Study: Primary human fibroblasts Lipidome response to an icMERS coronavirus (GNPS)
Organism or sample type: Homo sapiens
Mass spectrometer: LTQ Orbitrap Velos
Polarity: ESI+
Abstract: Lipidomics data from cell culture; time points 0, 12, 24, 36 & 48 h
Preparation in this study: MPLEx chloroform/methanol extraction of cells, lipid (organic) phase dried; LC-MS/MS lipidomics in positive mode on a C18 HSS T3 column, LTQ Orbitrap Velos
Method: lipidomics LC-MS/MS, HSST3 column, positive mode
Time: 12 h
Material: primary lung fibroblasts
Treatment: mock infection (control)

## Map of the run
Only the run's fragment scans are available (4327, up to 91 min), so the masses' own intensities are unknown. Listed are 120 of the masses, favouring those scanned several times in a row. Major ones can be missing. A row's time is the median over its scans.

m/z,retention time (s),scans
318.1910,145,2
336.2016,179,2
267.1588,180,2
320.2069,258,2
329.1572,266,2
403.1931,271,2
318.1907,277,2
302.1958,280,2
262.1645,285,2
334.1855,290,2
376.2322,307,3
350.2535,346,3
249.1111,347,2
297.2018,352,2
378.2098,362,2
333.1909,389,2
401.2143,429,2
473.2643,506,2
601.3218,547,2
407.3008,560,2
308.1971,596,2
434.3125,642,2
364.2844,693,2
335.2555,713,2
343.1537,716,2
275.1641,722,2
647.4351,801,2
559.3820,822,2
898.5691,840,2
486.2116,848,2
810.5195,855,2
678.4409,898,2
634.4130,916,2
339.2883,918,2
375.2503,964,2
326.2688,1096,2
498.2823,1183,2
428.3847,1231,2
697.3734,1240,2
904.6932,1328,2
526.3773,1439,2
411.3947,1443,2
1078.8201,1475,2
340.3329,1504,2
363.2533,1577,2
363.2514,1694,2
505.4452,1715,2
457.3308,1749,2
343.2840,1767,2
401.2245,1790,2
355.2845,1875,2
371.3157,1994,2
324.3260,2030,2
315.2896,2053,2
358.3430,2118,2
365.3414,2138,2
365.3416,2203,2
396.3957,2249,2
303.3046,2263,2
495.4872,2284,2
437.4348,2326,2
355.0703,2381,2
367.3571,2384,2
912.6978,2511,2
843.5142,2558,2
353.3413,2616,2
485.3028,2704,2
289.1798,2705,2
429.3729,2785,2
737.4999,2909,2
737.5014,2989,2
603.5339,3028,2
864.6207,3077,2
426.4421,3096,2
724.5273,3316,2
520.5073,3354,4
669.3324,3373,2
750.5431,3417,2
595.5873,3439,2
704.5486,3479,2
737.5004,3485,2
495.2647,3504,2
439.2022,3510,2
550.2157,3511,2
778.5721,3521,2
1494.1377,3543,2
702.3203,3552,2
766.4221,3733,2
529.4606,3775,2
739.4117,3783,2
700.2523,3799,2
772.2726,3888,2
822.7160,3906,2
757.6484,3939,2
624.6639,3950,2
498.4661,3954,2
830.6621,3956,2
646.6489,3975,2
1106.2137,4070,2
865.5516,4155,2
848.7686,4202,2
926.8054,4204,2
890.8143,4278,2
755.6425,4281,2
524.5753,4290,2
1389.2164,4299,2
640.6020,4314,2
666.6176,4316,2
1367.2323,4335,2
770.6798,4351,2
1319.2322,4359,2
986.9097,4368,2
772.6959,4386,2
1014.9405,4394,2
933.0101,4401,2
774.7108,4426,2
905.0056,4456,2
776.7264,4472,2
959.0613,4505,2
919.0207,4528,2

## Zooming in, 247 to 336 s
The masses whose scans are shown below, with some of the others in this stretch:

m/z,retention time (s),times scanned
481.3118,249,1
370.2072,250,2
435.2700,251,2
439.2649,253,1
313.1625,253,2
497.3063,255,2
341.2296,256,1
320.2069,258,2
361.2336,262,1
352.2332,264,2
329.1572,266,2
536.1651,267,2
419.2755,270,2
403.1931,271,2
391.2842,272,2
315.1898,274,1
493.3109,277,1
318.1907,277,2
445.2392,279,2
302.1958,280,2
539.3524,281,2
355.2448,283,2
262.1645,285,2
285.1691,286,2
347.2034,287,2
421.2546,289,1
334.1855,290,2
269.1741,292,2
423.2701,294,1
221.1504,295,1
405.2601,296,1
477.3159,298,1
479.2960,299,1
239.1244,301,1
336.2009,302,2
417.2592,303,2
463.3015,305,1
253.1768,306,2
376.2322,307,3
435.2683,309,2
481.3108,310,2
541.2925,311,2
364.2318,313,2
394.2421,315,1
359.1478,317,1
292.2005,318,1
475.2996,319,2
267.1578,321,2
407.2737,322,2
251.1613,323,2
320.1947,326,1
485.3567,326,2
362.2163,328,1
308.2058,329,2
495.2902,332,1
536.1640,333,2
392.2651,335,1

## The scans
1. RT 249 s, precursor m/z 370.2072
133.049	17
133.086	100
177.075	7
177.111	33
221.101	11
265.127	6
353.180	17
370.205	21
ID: Formula candidates: C15H32NO9+ 0.89. If right, neutral C15H28O9, [M+NH4]+. If C15H32NO9+: fragment formulas: 353.180 C15H29O9+, 265.127 C11H21O7+, 221.101 C9H17O6+, 177.111 C8H17O4+, 177.075 C7H13O5+, 133.086 C6H13O3+, 133.049 C5H9O4+. Neutral losses: NH3 to 353.180.

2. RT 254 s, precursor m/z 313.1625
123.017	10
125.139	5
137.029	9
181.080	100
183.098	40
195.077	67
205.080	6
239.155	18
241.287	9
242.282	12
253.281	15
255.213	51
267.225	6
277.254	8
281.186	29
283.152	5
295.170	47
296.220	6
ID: Ion formula probably C14H26NaO6+. This scan alone may not settle the call. Much of the strong signal is not assigned to this ion.

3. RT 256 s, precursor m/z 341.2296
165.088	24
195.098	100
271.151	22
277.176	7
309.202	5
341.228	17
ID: Formula candidates: C17H34NaO5+ 0.13.

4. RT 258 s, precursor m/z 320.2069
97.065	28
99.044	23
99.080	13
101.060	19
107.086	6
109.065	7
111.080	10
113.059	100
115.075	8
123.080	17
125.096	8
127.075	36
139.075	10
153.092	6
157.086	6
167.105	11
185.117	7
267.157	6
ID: Ion C15H30NO6+, likely [M+NH4]+ of C15H26O6; structure open. Confidence 0.95.
Peak assignments: 267.157 C15H23O4+ loss of 2 H2O + NH3 | 185.117 C10H17O3+ | 167.105 C10H15O2+ | 157.086 C8H13O3+ | 139.075 C8H11O2+ | 127.075 C7H11O2+ | 125.096 C8H13O+ | 123.080 C8H11O+ | 115.075 C6H11O2+ | 113.059 C6H9O2+ | 111.080 C7H11O+ | 109.065 C7H9O+ | 107.086 C8H11+ | 101.060 C5H9O2+ | 99.080 C6H11O+ | 99.044 C5H7O2+ | 97.065 C6H9O+
Candidates for C15H26O6 [M+NH4]+, with the chance of each: CC1(C)OCC(C2OC(C)(C)OC2C2COC(C)(C)O2)O1 0.21 | not listed 0.79

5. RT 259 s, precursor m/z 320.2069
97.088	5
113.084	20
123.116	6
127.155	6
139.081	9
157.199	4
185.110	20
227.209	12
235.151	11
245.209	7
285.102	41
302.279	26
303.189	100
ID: The ion is C15H30NO6+. This scan alone may not settle the call. Much of the strong signal is not assigned to this ion.

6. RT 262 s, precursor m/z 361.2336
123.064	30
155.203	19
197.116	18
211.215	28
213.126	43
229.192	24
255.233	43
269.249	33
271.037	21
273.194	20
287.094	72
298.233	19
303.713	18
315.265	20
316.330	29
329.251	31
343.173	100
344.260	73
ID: Ion formula probably C17H33N2O6+. Another ion of the same compound would help confirm this. Much of the strong signal is not assigned to this ion.

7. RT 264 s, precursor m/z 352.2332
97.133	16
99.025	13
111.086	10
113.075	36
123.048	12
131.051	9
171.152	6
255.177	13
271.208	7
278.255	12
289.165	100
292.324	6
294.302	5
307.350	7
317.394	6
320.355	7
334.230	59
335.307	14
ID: The ion is C16H34NO7+. This scan alone may not settle the call. Much of the strong signal is not assigned to this ion.

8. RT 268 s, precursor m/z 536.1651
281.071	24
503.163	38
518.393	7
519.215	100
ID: Reads as siloxane background ion. This scan alone may not settle the call. Confidence 0.93.

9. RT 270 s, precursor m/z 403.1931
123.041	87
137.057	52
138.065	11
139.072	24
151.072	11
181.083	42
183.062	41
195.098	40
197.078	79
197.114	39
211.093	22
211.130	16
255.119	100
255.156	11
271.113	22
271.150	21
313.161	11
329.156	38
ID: Ion C17H32NaO9+, likely [M+Na]+ of C17H32O9; structure open. Confidence 0.77.
Peak assignments: 329.156 C14H26NaO7+ loss of C3H6O2 | 313.161 C14H26NaO6+ loss of C3H6O3 | 271.150 C12H24NaO5+ | 271.113 C11H20NaO6+ | 255.156 C12H24NaO4+ | 255.119 C11H20NaO5+ | 211.130 C10H20NaO3+ | 211.093 C9H16NaO4+ | 197.114 C9H18NaO3+ | 197.078 C8H14NaO4+ | 195.098 C9H16NaO3+ | 183.062 C7H12NaO4+ | 181.083 C8H14NaO3+ | 151.072 C7H12NaO2+ | 139.072 C6H12NaO2+ | 137.057 C6H10NaO2+ | 123.041 C5H8NaO2+

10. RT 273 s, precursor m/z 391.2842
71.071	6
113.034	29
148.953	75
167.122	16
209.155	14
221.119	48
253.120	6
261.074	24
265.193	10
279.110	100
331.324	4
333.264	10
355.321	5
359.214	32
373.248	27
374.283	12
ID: Ion formula probably C24H39O4+. Much of the strong signal is not assigned to this ion.

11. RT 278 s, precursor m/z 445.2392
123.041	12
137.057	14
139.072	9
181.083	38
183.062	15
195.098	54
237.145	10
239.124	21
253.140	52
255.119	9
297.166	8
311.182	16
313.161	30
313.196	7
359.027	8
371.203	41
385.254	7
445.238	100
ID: Ion formula probably C20H38NaO9+. Confidence 0.69.
Peak assignments: 445.238 precursor | 371.203 C17H32NaO7+ loss of C3H6O2 | 313.196 C15H30NaO5+ | 313.161 C14H26NaO6+ | 311.182 C15H28NaO5+ | 297.166 C14H26NaO5+ | 255.119 C11H20NaO5+ | 253.140 C12H22NaO4+ | 239.124 C11H20NaO4+ | 237.145 C12H22NaO3+ | 195.098 C9H16NaO3+ | 183.062 C7H12NaO4+ | 181.083 C8H14NaO3+ | 139.072 C6H12NaO2+ | 137.057 C6H10NaO2+ | 123.041 C5H8NaO2+

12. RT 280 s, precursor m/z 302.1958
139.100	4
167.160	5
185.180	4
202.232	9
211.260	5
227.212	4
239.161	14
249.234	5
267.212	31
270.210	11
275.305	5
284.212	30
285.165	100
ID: Ion formula probably C15H28NO5+. This scan alone may not settle the call.

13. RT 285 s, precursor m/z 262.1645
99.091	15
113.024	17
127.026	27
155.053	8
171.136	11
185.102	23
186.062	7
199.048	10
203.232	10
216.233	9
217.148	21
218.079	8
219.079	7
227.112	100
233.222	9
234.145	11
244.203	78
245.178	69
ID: Fragments with one fitting formula: 99.091 C5H11N2+.

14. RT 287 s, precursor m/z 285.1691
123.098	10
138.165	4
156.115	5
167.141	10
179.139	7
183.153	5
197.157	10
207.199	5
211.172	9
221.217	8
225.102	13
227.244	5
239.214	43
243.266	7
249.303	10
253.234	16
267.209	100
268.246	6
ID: Ion formula probably C15H25O5+. This scan alone may not settle the call. Much of the strong signal is not assigned to this ion.

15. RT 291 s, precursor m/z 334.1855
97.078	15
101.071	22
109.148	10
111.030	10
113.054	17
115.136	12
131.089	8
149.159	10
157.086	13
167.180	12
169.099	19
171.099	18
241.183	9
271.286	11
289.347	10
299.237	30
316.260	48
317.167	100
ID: Fragments with one fitting formula: 167.180 C12H23+, 101.071 C4H9N2O+.

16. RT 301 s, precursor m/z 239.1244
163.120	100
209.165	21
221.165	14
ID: Formula candidates: C8H19N2O6+ 0.15.

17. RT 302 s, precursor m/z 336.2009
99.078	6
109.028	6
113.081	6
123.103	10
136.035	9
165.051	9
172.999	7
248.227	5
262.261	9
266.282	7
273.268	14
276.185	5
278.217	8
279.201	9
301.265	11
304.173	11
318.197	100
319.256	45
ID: Neutral losses: CH4O to 304.173. Fragments with one fitting formula: 113.081 C4H9N4+.

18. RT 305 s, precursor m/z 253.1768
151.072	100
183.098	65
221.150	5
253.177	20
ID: Not annotated.

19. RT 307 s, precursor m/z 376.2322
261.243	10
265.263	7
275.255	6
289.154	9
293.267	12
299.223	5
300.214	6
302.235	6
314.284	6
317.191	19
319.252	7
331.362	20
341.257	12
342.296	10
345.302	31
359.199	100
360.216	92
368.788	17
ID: Ion formula probably C18H34NO7+. This scan alone may not settle the call.

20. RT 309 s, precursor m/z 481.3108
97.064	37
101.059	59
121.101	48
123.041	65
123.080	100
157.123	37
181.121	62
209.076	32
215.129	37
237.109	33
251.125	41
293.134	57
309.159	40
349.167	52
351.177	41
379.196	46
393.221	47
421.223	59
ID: Fragments with one fitting formula: 157.123 C9H17O2+, 121.101 C9H13+.

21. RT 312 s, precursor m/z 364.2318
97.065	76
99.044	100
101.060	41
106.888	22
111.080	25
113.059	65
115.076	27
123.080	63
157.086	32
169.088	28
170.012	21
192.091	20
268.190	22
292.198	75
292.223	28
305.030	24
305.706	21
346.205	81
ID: Fragments with one fitting formula: 157.086 C8H13O3+, 115.076 C6H11O2+.

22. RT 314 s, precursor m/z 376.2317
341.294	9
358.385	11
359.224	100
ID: Ion formula probably C18H34NO7+. This scan alone may not settle the call. Much of the strong signal is not assigned to this ion.

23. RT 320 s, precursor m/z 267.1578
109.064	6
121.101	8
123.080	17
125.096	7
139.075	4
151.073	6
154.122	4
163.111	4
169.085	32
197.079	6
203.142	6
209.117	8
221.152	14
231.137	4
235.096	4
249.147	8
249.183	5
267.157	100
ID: Ion C15H23O4+, likely [M+H]+ of C15H22O4; structure open. Confidence 0.87.
Peak assignments: 267.157 precursor | 249.147 C15H21O3+ loss of H2O | 231.137 C15H19O2+ loss of 2 H2O | 221.152 C14H21O2+ loss of CH2O2 | 209.117 C12H17O3+ loss of C3H6O | 203.142 C14H19O+ loss of CH2O2 + H2O | 169.085 C9H13O3+ loss of C6H10O | 163.111 C11H15O+ | 139.075 C8H11O2+ | 125.096 C8H13O+ | 123.080 C8H11O+ | 121.101 C9H13+ | 109.064 C7H9O+

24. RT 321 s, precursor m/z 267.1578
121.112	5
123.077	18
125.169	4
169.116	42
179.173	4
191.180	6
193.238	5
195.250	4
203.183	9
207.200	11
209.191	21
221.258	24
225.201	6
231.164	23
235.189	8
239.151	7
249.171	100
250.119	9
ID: The ion is C15H23O4+. This scan alone may not settle the call. Much of the strong signal is not assigned to this ion.

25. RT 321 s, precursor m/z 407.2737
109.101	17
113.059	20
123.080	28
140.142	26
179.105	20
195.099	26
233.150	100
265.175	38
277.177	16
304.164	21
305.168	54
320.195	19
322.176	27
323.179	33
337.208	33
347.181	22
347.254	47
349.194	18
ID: Fragments with one fitting formula: 140.142 C9H18N+, 109.101 C8H13+.

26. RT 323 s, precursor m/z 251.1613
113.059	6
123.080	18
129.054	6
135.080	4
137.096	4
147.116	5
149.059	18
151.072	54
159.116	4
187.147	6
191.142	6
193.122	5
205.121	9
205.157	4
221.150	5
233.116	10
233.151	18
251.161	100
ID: Ion formula probably C10H23N2O5+. The call may need more than this one scan.

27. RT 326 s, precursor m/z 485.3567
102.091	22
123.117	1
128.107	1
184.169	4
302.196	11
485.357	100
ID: [M+H]+ of C26H48N2O6, probably CC1(C)CC(OC(=O)CCC(=O)OC2CC(C)(C)N(CCO)C(C)(C)C2)CC(C)(C)N1CCO. Confidence 0.71. Likely class: Piperidines.
Peak assignments: 485.357 precursor | 302.196 C15H28NO5+ | 184.169 C11H22NO+ | 128.107 C7H14NO+ | 123.117 C9H15+ | 102.091 C5H12NO+
Candidates for C26H48N2O6 [M+H]+, with the chance of each: CC1(C)CC(OC(=O)CCC(=O)OC2CC(C)(C)N(CCO)C(C)(C)C2)CC(C)(C)N1CCO 0.71 | CCON1C(C)(C)CC(OC(=O)CCC(=O)OC2CC(C)(C)N(OCC)C(C)(C)C2)CC1(C)C 0.04 | not listed 0.25

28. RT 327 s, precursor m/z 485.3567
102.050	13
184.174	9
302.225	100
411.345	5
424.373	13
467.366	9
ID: The ion is C26H49N2O6+. This scan alone may not settle the call. Much of the strong signal is not assigned to this ion.

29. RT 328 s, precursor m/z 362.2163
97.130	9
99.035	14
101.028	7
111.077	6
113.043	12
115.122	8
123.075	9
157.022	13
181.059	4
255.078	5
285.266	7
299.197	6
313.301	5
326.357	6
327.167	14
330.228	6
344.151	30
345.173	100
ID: The ion is C17H32NO7+. This scan alone may not settle the call. Much of the strong signal is not assigned to this ion.

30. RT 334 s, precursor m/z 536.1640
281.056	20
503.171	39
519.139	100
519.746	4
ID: Reads as siloxane background ion. This scan alone may not settle the call. Confidence 0.93.

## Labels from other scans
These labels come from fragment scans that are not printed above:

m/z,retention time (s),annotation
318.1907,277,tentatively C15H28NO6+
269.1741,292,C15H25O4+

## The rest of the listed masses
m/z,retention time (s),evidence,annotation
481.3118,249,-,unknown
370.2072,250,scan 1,unknown
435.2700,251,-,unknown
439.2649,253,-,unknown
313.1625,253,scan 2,tentatively C14H26NaO6+ (the spectrum may be mixed)
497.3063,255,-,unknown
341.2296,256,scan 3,unknown
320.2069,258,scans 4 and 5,probably C15H26O6 [M+NH4]+
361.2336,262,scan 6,tentatively C17H33N2O6+ (the spectrum may be mixed)
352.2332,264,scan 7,probably C16H34NO7+ (the spectrum may be mixed)
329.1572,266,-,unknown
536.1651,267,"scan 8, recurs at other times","probably a siloxane background ion (perhaps background, or a peak's tail)"
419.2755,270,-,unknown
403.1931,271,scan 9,probably C17H32O9 [M+Na]+
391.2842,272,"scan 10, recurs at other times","tentatively C24H39O4+ (the spectrum may be mixed) (perhaps background, or a peak's tail)"
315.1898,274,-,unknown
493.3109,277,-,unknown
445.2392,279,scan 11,tentatively C20H38NaO9+
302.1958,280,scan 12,tentatively C15H28NO5+
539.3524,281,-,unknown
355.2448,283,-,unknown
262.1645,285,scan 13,unknown
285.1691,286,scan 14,tentatively C15H25O5+ (the spectrum may be mixed)
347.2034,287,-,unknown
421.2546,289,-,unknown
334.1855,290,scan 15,unknown
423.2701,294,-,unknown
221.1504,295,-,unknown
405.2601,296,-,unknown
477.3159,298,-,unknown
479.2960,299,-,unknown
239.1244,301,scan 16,unknown
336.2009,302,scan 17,unknown
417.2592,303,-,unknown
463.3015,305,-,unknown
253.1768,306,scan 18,unknown
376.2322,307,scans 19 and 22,tentatively C18H34NO7+
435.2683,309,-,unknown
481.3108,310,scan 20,unknown
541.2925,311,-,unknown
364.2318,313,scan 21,unknown
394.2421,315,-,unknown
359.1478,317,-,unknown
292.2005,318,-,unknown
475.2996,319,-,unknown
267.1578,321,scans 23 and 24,probably C15H22O4 [M+H]+
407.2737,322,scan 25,unknown
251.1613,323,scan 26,tentatively C10H23N2O5+
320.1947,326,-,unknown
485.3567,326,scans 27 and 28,"likely CC1(C)CC(OC(=O)CCC(=O)OC2CC(C)(C)N(CCO)C(C)(C)C2)CC(C)(C)N1CCO, C26H48N2O6 [M+H]+, usually a lab contaminant"
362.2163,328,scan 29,probably C17H32NO7+ (the spectrum may be mixed)
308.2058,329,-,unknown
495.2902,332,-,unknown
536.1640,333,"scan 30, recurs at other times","probably a siloxane background ion (perhaps background, or a peak's tail)"
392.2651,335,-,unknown